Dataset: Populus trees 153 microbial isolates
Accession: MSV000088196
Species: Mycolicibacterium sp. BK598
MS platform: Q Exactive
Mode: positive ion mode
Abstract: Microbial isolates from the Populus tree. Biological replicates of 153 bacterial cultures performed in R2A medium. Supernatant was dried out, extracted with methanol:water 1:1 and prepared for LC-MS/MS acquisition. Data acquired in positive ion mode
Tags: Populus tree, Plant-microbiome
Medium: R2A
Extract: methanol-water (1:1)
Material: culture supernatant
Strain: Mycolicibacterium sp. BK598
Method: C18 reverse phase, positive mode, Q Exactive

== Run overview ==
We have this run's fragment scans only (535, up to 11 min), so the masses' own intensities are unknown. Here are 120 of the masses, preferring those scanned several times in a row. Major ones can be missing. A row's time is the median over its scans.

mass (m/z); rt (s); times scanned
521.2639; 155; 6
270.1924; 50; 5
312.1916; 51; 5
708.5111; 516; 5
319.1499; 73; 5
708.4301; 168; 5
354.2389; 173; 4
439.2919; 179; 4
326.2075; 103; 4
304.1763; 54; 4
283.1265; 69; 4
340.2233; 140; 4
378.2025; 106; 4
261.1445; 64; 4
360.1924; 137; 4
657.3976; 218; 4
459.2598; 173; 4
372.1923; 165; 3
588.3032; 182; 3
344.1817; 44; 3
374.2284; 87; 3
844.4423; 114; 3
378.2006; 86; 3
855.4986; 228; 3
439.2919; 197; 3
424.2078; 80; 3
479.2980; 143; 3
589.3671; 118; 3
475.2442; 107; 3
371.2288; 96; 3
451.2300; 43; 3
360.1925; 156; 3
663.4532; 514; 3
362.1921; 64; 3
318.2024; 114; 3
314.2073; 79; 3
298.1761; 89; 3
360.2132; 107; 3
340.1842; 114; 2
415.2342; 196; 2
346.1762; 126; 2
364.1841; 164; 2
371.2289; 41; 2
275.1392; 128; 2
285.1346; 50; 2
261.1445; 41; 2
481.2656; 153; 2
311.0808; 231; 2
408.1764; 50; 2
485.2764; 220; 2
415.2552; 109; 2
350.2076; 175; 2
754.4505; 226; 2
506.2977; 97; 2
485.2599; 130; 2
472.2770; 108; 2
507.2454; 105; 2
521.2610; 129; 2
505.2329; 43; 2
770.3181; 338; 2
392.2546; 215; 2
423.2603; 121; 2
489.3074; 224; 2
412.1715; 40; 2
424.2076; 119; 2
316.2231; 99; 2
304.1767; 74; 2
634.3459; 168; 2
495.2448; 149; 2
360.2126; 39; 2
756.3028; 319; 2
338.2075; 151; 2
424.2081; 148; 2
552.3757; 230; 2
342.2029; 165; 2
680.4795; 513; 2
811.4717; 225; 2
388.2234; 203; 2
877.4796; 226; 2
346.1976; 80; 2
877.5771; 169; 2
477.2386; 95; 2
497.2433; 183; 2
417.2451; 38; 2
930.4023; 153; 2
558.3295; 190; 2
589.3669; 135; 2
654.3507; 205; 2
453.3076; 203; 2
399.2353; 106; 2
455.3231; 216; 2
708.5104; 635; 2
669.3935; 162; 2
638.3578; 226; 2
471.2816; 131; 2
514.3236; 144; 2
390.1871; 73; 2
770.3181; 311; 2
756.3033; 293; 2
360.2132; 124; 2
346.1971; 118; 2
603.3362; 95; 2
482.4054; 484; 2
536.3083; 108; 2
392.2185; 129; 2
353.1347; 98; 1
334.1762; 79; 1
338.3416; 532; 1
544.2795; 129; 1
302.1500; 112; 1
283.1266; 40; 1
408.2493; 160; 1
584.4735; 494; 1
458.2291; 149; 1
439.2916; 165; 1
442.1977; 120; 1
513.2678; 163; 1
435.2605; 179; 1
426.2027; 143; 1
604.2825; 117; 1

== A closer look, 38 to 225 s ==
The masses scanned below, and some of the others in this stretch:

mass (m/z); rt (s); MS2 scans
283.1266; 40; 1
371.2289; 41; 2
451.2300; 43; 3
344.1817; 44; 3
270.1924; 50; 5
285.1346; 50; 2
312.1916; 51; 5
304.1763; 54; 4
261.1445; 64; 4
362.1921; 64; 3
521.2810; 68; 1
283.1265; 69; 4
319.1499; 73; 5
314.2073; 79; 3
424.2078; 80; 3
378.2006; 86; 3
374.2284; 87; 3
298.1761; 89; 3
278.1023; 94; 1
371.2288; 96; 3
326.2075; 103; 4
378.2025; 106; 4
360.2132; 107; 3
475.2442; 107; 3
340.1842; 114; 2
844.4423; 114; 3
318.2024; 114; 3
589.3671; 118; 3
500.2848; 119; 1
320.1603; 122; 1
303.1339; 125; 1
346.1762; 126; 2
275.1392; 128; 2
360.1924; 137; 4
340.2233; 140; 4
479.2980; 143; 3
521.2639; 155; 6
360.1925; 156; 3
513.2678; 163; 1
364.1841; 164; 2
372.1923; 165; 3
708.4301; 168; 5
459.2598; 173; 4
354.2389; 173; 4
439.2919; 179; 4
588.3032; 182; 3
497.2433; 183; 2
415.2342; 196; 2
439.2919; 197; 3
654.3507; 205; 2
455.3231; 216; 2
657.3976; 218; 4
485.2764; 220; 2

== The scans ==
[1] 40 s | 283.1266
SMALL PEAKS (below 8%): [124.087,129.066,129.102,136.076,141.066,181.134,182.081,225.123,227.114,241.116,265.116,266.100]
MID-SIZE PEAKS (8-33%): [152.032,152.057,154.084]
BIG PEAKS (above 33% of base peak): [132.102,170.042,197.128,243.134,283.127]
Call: C11H20N2NaO5+; most likely C11H20N2O5 as [M+Na]+. No structure assigned.
Fragment ions:
129.066 C5H9N2O2+
132.102 C6H14NO2+
141.066 C6H9N2O2+
152.032 C5H7NNaO3+
154.084 C6H13NNaO2+
170.042 C5H9NNaO4+
181.134 C10H17N2O+
182.081 C9H12NO3+
197.128 C10H17N2O2+
225.123 C11H17N2O3+
241.116 C9H18N2NaO4+
243.134 C11H19N2O4+
265.116 C11H18N2NaO4+
266.100 C11H17NNaO5+
283.127 precursor

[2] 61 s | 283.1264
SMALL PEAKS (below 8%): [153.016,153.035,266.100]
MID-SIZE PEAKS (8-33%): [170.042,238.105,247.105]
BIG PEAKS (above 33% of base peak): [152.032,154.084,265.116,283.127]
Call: [M+Na]+ of C11H20N2O5; a weak lead is gamma-Glutamylleucine, CC(C)CC(NC(=O)CCC(N)C(=O)O)C(=O)O or something close to it.
Structure candidates for C11H20N2O5 [M+Na]+, most likely first:
gamma-Glutamylleucine, CC(C)CC(NC(=O)CCC(N)C(=O)O)C(=O)O 15%
gamma-Glu-Ile, CCC(C)C(NC(=O)CCC(N)C(=O)O)C(=O)O 5%
other 80%
Fragment ions:
152.032 C5H7NNaO3+
154.084 C6H13NNaO2+
170.042 C5H9NNaO4+
238.105 C10H17NNaO4+
265.116 C11H18N2NaO4+
266.100 C11H17NNaO5+
283.127 precursor

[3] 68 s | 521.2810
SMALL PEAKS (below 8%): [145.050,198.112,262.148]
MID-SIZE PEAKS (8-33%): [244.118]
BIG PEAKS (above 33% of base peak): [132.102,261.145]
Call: Appears at about the same time as scan 2, and together they fit one molecule, C11H20N2O5, as [M+Na]+ there and [2M+H]+ here. That would make the ion C22H41N4O10+.
Fragment ions:
132.102 C6H14NO2+
198.112 C10H16NO3+
244.118 C11H18NO5+
261.145 C11H21N2O5+

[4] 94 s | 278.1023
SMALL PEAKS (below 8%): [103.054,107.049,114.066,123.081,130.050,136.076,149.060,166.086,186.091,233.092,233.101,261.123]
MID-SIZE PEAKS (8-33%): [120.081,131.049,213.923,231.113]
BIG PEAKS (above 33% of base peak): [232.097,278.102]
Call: Ion formula C14H16NO5+; adduct and structure open. Likely class: Carboxylic acids and derivatives.
Fragment ions:
103.054 C8H7+
120.081 C8H10N+
131.049 C9H7O+
136.076 C8H10NO+
166.086 C9H12NO2+
232.097 C13H14NO3+
278.102 precursor

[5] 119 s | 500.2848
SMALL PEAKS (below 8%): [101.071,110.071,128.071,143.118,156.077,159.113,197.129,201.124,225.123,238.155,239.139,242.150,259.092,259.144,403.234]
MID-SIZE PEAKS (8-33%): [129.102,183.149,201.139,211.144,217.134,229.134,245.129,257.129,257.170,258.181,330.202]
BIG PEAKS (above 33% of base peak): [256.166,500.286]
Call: C24H37F3N5O3+ fits the precursor's mass; [M+H]+ of C24H36F3N5O3. Structure not assigned.
Fragment ions:
110.071 C5H8N3+
129.102 C6H13N2O+
183.149 C10H19N2O+
197.129 C10H17N2O2+
201.139 C13H17N2+
211.144 C11H19N2O2+
217.134 C13H17N2O+
225.123 C11H17N2O3+
229.134 C14H17N2O+
238.155 C12H20N3O2+
239.139 C12H19N2O3+
245.129 C14H17N2O2+
256.166 C12H22N3O3+
257.129 C15H17N2O2+
258.181 C12H24N3O3+
259.144 C15H19N2O2+
330.202 C21H26F2N+
500.286 precursor

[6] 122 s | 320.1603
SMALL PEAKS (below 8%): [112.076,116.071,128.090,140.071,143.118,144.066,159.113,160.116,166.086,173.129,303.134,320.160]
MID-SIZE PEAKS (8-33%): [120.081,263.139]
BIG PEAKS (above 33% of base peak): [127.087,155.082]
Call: [M+H]+ of C16H21N3O4; probably Gly-Pro-Phe, NCC(=O)N1CCCC1C(=O)NC(Cc1ccccc1)C(=O)O or a near isomer. Likely class: Polypeptides.
Fragment ions:
112.076 C6H10NO+
120.081 C8H10N+
127.087 C6H11N2O+
140.071 C7H10NO2+
144.066 C6H10NO3+
155.082 C7H11N2O2+
159.113 C7H15N2O2+
166.086 C9H12NO2+
263.139 C14H19N2O3+
303.134 C16H19N2O4+
320.160 precursor

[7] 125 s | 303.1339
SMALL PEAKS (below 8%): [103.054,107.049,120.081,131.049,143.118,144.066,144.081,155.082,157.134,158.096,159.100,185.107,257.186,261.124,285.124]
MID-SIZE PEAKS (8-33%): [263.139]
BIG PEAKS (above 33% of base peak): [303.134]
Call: Elutes with scan 6, and the two masses fit one molecule, C16H21N3O4, as [M+H]+ there and [M+H-NH3]+ here. So this ion is probably C16H19N2O4+.
Fragment ions:
103.054 C8H7+
107.049 C7H7O+
120.081 C8H10N+
131.049 C9H7O+
144.066 C6H10NO3+
144.081 C10H10N+
155.082 C7H11N2O2+
158.096 C11H12N+
185.107 C12H13N2+
261.124 C14H17N2O3+
285.124 C16H17N2O3+
303.134 precursor

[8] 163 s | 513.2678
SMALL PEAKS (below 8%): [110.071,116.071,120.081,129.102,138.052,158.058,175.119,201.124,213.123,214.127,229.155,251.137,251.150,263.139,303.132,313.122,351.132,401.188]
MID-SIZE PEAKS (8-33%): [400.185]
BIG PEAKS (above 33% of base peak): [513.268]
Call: C25H38N4NaO6+; most likely C25H38N4O6 as [M+Na]+. No structure assigned.
Fragment ions:
110.071 C5H8N3+
129.102 C6H13N2O+
229.155 C11H21N2O3+
251.137 C11H20N2NaO3+
303.132 C14H20N2NaO4+
313.122 C22H17O2+
400.185 C19H27N3NaO5+
513.268 precursor

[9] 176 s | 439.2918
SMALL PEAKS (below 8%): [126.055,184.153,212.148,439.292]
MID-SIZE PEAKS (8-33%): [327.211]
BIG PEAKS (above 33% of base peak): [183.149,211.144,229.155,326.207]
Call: C22H39N4O5+; most likely C22H38N4O5 as [M+H]+. No structure assigned. Likely class: Polypeptides.
Structure candidates for C22H38N4O5 [M+H]+, most likely first:
CC(C)CC(N)C(=O)N1CCCC1C(=O)N1CCCC1C(=O)NC(CC(C)C)C(=O)O 9%
CCC(C)C(N)C(=O)N1CCCC1C(=O)N1CCCC1C(=O)NC(CC(C)C)C(=O)O (in silico) 7%
CCC(C)C(NC(=O)C1CCCN1C(=O)C1CCCN1C(=O)C(N)CC(C)C)C(=O)O (in silico) 4%
CCC(C)C(N)C(=O)N1CCCC1C(=O)N1CCCC1C(=O)NC(C(=O)O)C(C)CC (in silico) 4%
other 76%
Fragment ions:
126.055 C6H8NO2+
183.149 C10H19N2O+
211.144 C11H19N2O2+
229.155 C11H21N2O3+
326.207 C16H28N3O4+
439.292 precursor

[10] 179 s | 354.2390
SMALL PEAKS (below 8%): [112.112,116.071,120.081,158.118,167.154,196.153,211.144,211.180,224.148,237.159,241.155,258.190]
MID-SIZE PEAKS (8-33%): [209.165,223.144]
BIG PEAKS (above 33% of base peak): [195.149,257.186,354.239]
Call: C18H32N3O4+; most likely C18H31N3O4 as [M+H]+. No structure assigned. Likely class: Carboxylic acids and derivatives.
Fragment ions:
112.112 C7H14N+
116.071 C5H10NO2+
167.154 C10H19N2+
195.149 C11H19N2O+
209.165 C12H21N2O+
211.144 C11H19N2O2+
211.180 C12H23N2O+
223.144 C12H19N2O2+
237.159 C13H21N2O2+
241.155 C12H21N2O3+
257.186 C13H25N2O3+
354.239 precursor

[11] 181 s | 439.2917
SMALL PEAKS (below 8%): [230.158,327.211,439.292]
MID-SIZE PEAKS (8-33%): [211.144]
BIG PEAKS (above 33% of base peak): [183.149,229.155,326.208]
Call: C22H39N4O5+; most likely C22H38N4O5 as [M+H]+. No structure assigned. Likely class: Polypeptides.
Structure candidates for C22H38N4O5 [M+H]+, most likely first:
CC(C)CC(N)C(=O)N1CCCC1C(=O)N1CCCC1C(=O)NC(CC(C)C)C(=O)O 9%
CCC(C)C(N)C(=O)N1CCCC1C(=O)N1CCCC1C(=O)NC(CC(C)C)C(=O)O (in silico) 7%
CCC(C)C(NC(=O)C1CCCN1C(=O)C1CCCN1C(=O)C(N)CC(C)C)C(=O)O (in silico) 4%
CCC(C)C(N)C(=O)N1CCCC1C(=O)N1CCCC1C(=O)NC(C(=O)O)C(C)CC (in silico) 4%
other 76%
Fragment ions:
183.149 C10H19N2O+
211.144 C11H19N2O2+
229.155 C11H21N2O3+
326.208 C16H28N3O4+
439.292 precursor

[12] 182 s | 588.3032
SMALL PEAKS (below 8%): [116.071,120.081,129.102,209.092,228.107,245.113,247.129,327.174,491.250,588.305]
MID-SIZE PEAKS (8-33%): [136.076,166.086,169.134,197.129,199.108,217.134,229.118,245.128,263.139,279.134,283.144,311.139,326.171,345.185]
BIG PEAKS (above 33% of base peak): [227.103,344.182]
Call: C29H42N5O8+; most likely C29H41N5O8 as [M+H]+. No structure assigned. Likely class: Polypeptides.
Fragment ions:
116.071 C5H10NO2+
120.081 C8H10N+
129.102 C6H13N2O+
136.076 C8H10NO+
166.086 C9H12NO2+
169.134 C9H17N2O+
197.129 C10H17N2O2+
199.108 C9H15N2O3+
209.092 C10H13N2O3+
217.134 C13H17N2O+
227.103 C10H15N2O4+
229.118 C10H17N2O4+
245.113 C10H17N2O5+
245.128 C14H17N2O2+
247.129 C10H19N2O5+
263.139 C14H19N2O3+
279.134 C14H19N2O4+
283.144 C17H19N2O2+
311.139 C18H19N2O3+
326.171 C15H24N3O5+
344.182 C15H26N3O6+
491.250 C24H35N4O7+
588.305 precursor

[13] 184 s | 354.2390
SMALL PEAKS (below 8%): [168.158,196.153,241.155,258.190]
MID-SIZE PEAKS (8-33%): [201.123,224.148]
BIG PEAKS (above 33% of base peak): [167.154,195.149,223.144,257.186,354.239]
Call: C18H32N3O4+; most likely C18H31N3O4 as [M+H]+. No structure assigned. Likely class: Carboxylic acids and derivatives.
Fragment ions:
167.154 C10H19N2+
195.149 C11H19N2O+
201.123 C9H17N2O3+
223.144 C12H19N2O2+
257.186 C13H25N2O3+
354.239 precursor

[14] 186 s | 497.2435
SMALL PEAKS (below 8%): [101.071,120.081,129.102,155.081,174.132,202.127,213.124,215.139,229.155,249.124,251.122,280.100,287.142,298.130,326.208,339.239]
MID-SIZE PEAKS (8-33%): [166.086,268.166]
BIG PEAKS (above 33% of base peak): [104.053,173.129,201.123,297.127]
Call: C23H37N4O6S+; most likely C23H36N4O6S as [M+H]+. No structure assigned.
Fragment ions:
101.071 C4H9N2O+
104.053 C4H10NS+
120.081 C8H10N+
155.081 C7H11N2O2+
166.086 C9H12NO2+
173.129 C8H17N2O2+
201.123 C9H17N2O3+
229.155 C11H21N2O3+
249.124 C13H17N2O3+
268.166 C13H22N3O3+
280.100 C14H18NO3S+
297.127 C14H21N2O3S+
326.208 C16H28N3O4+

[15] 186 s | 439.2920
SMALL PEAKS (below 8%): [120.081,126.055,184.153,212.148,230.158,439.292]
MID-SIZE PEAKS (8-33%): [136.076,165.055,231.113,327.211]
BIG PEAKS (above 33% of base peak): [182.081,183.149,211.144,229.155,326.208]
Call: C22H39N4O5+; most likely C22H38N4O5 as [M+H]+. No structure assigned. Likely class: Polypeptides.
Structure candidates for C22H38N4O5 [M+H]+, most likely first:
CC(C)CC(N)C(=O)N1CCCC1C(=O)N1CCCC1C(=O)NC(CC(C)C)C(=O)O 9%
CCC(C)C(N)C(=O)N1CCCC1C(=O)N1CCCC1C(=O)NC(CC(C)C)C(=O)O (in silico) 7%
CCC(C)C(NC(=O)C1CCCN1C(=O)C1CCCN1C(=O)C(N)CC(C)C)C(=O)O (in silico) 4%
CCC(C)C(N)C(=O)N1CCCC1C(=O)N1CCCC1C(=O)NC(C(=O)O)C(C)CC (in silico) 4%
other 76%
Fragment ions:
120.081 C8H10N+
126.055 C6H8NO2+
136.076 C8H10NO+
165.055 C9H9O3+
182.081 C9H12NO3+
183.149 C10H19N2O+
211.144 C11H19N2O2+
229.155 C11H21N2O3+
231.113 C13H15N2O2+
326.208 C16H28N3O4+
439.292 precursor

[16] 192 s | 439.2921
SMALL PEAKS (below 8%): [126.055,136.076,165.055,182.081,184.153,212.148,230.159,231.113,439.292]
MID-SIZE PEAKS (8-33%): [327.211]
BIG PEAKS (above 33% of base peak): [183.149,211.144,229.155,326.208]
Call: C22H39N4O5+; most likely C22H38N4O5 as [M+H]+. No structure assigned. Likely class: Polypeptides.
Structure candidates for C22H38N4O5 [M+H]+, most likely first:
CC(C)CC(N)C(=O)N1CCCC1C(=O)N1CCCC1C(=O)NC(CC(C)C)C(=O)O 9%
CCC(C)C(N)C(=O)N1CCCC1C(=O)N1CCCC1C(=O)NC(CC(C)C)C(=O)O (in silico) 7%
CCC(C)C(NC(=O)C1CCCN1C(=O)C1CCCN1C(=O)C(N)CC(C)C)C(=O)O (in silico) 4%
CCC(C)C(N)C(=O)N1CCCC1C(=O)N1CCCC1C(=O)NC(C(=O)O)C(C)CC (in silico) 4%
other 76%
Fragment ions:
126.055 C6H8NO2+
136.076 C8H10NO+
182.081 C9H12NO3+
183.149 C10H19N2O+
211.144 C11H19N2O2+
229.155 C11H21N2O3+
326.208 C16H28N3O4+
439.292 precursor

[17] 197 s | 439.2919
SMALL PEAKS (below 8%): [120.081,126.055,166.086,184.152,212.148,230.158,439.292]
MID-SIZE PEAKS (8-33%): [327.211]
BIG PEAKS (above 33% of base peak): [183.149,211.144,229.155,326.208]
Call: C22H39N4O5+; most likely C22H38N4O5 as [M+H]+. No structure assigned. Likely class: Polypeptides.
Structure candidates for C22H38N4O5 [M+H]+, most likely first:
CC(C)CC(N)C(=O)N1CCCC1C(=O)N1CCCC1C(=O)NC(CC(C)C)C(=O)O 9%
CCC(C)C(N)C(=O)N1CCCC1C(=O)N1CCCC1C(=O)NC(CC(C)C)C(=O)O (in silico) 7%
CCC(C)C(NC(=O)C1CCCN1C(=O)C1CCCN1C(=O)C(N)CC(C)C)C(=O)O (in silico) 4%
CCC(C)C(N)C(=O)N1CCCC1C(=O)N1CCCC1C(=O)NC(C(=O)O)C(C)CC (in silico) 4%
other 76%
Fragment ions:
120.081 C8H10N+
126.055 C6H8NO2+
166.086 C9H12NO2+
183.149 C10H19N2O+
211.144 C11H19N2O2+
229.155 C11H21N2O3+
326.208 C16H28N3O4+
439.292 precursor

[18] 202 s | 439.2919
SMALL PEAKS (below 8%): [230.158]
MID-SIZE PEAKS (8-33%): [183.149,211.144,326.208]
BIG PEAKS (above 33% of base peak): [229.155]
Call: C22H39N4O5+; most likely C22H38N4O5 as [M+H]+. No structure assigned. Likely class: Polypeptides.
Structure candidates for C22H38N4O5 [M+H]+, most likely first:
CC(C)CC(N)C(=O)N1CCCC1C(=O)N1CCCC1C(=O)NC(CC(C)C)C(=O)O 13%
CCC(C)C(N)C(=O)N1CCCC1C(=O)N1CCCC1C(=O)NC(CC(C)C)C(=O)O (in silico) 6%
CCC(C)C(N)C(=O)N1CCCC1C(=O)N1CCCC1C(=O)NC(C(=O)O)C(C)CC (in silico) 5%
CCC(C)C(NC(=O)C1CCCN1C(=O)C1CCCN1C(=O)C(N)CC(C)C)C(=O)O (in silico) 4%
other 72%
Fragment ions:
183.149 C10H19N2O+
211.144 C11H19N2O2+
229.155 C11H21N2O3+
326.208 C16H28N3O4+

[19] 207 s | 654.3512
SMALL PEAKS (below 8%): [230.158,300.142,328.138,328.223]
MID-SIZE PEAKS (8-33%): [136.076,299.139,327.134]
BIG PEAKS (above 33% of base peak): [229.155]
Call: Ion formula C34H48N5O8+; adduct and structure open.
Fragment ions:
136.076 C8H10NO+
229.155 C11H21N2O3+
299.139 C17H19N2O3+
327.134 C18H19N2O4+
328.223 C16H30N3O4+

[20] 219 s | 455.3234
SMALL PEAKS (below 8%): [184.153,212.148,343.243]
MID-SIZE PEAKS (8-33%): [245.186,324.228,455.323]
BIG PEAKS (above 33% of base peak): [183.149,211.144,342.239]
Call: C23H43N4O5+; most likely C23H42N4O5 as [M+H]+. No structure assigned.
Fragment ions:
183.149 C10H19N2O+
211.144 C11H19N2O2+
245.186 C12H25N2O3+
324.228 C17H30N3O3+
342.239 C17H32N3O4+
455.323 precursor

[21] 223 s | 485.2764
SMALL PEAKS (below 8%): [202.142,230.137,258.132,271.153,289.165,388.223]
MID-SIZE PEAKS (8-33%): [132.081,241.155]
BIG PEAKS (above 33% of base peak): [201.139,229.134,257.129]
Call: C26H37N4O5+; most likely C26H36N4O5 as [M+H]+. No structure assigned. Likely class: Carboxylic acids and derivatives.
Fragment ions:
132.081 C9H10N+
201.139 C13H17N2+
229.134 C14H17N2O+
241.155 C12H21N2O3+
257.129 C15H17N2O2+
388.223 C21H30N3O4+

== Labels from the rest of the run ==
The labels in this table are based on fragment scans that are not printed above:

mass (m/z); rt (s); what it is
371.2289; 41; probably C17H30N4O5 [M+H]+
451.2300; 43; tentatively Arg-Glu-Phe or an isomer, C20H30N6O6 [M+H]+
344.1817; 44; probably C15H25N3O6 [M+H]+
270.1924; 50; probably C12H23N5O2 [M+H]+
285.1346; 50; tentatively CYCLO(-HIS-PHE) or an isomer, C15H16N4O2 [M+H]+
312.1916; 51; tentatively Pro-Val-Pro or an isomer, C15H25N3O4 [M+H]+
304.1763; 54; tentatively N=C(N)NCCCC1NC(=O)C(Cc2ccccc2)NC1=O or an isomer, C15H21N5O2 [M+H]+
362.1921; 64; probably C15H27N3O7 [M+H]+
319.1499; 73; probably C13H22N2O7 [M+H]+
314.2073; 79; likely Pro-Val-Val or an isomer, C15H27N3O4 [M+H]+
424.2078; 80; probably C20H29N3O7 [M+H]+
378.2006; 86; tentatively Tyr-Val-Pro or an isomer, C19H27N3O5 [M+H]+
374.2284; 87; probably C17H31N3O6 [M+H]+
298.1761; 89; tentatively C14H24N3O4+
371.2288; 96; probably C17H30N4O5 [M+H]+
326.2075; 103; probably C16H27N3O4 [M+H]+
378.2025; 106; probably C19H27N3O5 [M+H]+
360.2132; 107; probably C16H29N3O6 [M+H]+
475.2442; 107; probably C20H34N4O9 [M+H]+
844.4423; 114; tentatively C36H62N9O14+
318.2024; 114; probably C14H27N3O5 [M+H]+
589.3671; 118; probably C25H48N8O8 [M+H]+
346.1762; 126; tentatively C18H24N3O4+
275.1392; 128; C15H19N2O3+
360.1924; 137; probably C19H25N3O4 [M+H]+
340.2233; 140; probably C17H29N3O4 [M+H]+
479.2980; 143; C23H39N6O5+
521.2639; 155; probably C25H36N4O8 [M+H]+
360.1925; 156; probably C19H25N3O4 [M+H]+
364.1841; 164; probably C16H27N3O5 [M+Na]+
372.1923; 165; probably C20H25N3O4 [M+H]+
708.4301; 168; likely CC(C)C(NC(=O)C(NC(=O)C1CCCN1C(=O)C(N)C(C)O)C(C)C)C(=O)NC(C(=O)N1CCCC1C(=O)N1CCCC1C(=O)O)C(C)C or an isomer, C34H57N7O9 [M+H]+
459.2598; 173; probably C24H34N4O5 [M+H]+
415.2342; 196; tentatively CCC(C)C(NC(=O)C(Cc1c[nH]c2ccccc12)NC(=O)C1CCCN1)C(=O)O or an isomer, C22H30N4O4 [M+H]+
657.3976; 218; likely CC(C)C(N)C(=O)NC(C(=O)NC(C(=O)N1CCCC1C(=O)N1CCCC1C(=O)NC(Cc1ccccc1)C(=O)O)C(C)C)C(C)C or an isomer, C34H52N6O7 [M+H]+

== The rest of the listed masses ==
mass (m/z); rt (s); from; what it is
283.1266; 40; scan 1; probably C11H20N2O5 [M+Na]+
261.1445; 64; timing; probably [M+H]+ of the molecule that gives 283.1265 (tentatively gamma-Glutamylleucine or an isomer)
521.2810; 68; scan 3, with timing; probably [2M+H]+ of the molecule that gives 283.1265 (tentatively gamma-Glutamylleucine or an isomer)
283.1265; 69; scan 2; tentatively gamma-Glutamylleucine or an isomer, C11H20N2O5 [M+Na]+
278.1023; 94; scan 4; C14H16NO5+
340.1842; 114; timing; probably [M+Na]+ of the molecule that gives 318.2024 (C14H27N3O5)
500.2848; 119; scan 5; probably C24H36F3N5O3 [M+H]+
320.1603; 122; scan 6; likely Gly-Pro-Phe or an isomer, C16H21N3O4 [M+H]+
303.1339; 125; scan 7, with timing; probably [M+H-NH3]+ of the molecule that gives 320.1603 (likely Gly-Pro-Phe or an isomer)
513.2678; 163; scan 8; probably C25H38N4O6 [M+Na]+
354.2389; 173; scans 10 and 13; probably C18H31N3O4 [M+H]+
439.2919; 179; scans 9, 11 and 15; probably C22H38N4O5 [M+H]+
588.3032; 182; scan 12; probably C29H41N5O8 [M+H]+
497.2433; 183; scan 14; probably C23H36N4O6S [M+H]+
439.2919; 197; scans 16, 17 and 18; probably C22H38N4O5 [M+H]+
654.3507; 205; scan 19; C34H48N5O8+
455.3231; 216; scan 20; probably C23H42N4O5 [M+H]+
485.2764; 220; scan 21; probably C26H36N4O5 [M+H]+

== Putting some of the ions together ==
- At 69 s, 3 masses probably come from one molecule, tentatively gamma-Glutamylleucine or an isomer (C11H20N2O5): 283.1265 [M+Na]+, 261.1445 [M+H]+ and 521.2810 [2M+H]+.
- At 114 s, 2 masses probably come from one molecule, C14H27N3O5: 318.2024 [M+H]+ and 340.1842 [M+Na]+.
- At 122 s, 2 masses probably come from one molecule, likely Gly-Pro-Phe or an isomer (C16H21N3O4): 320.1603 [M+H]+ and 303.1339 [M+H-NH3]+.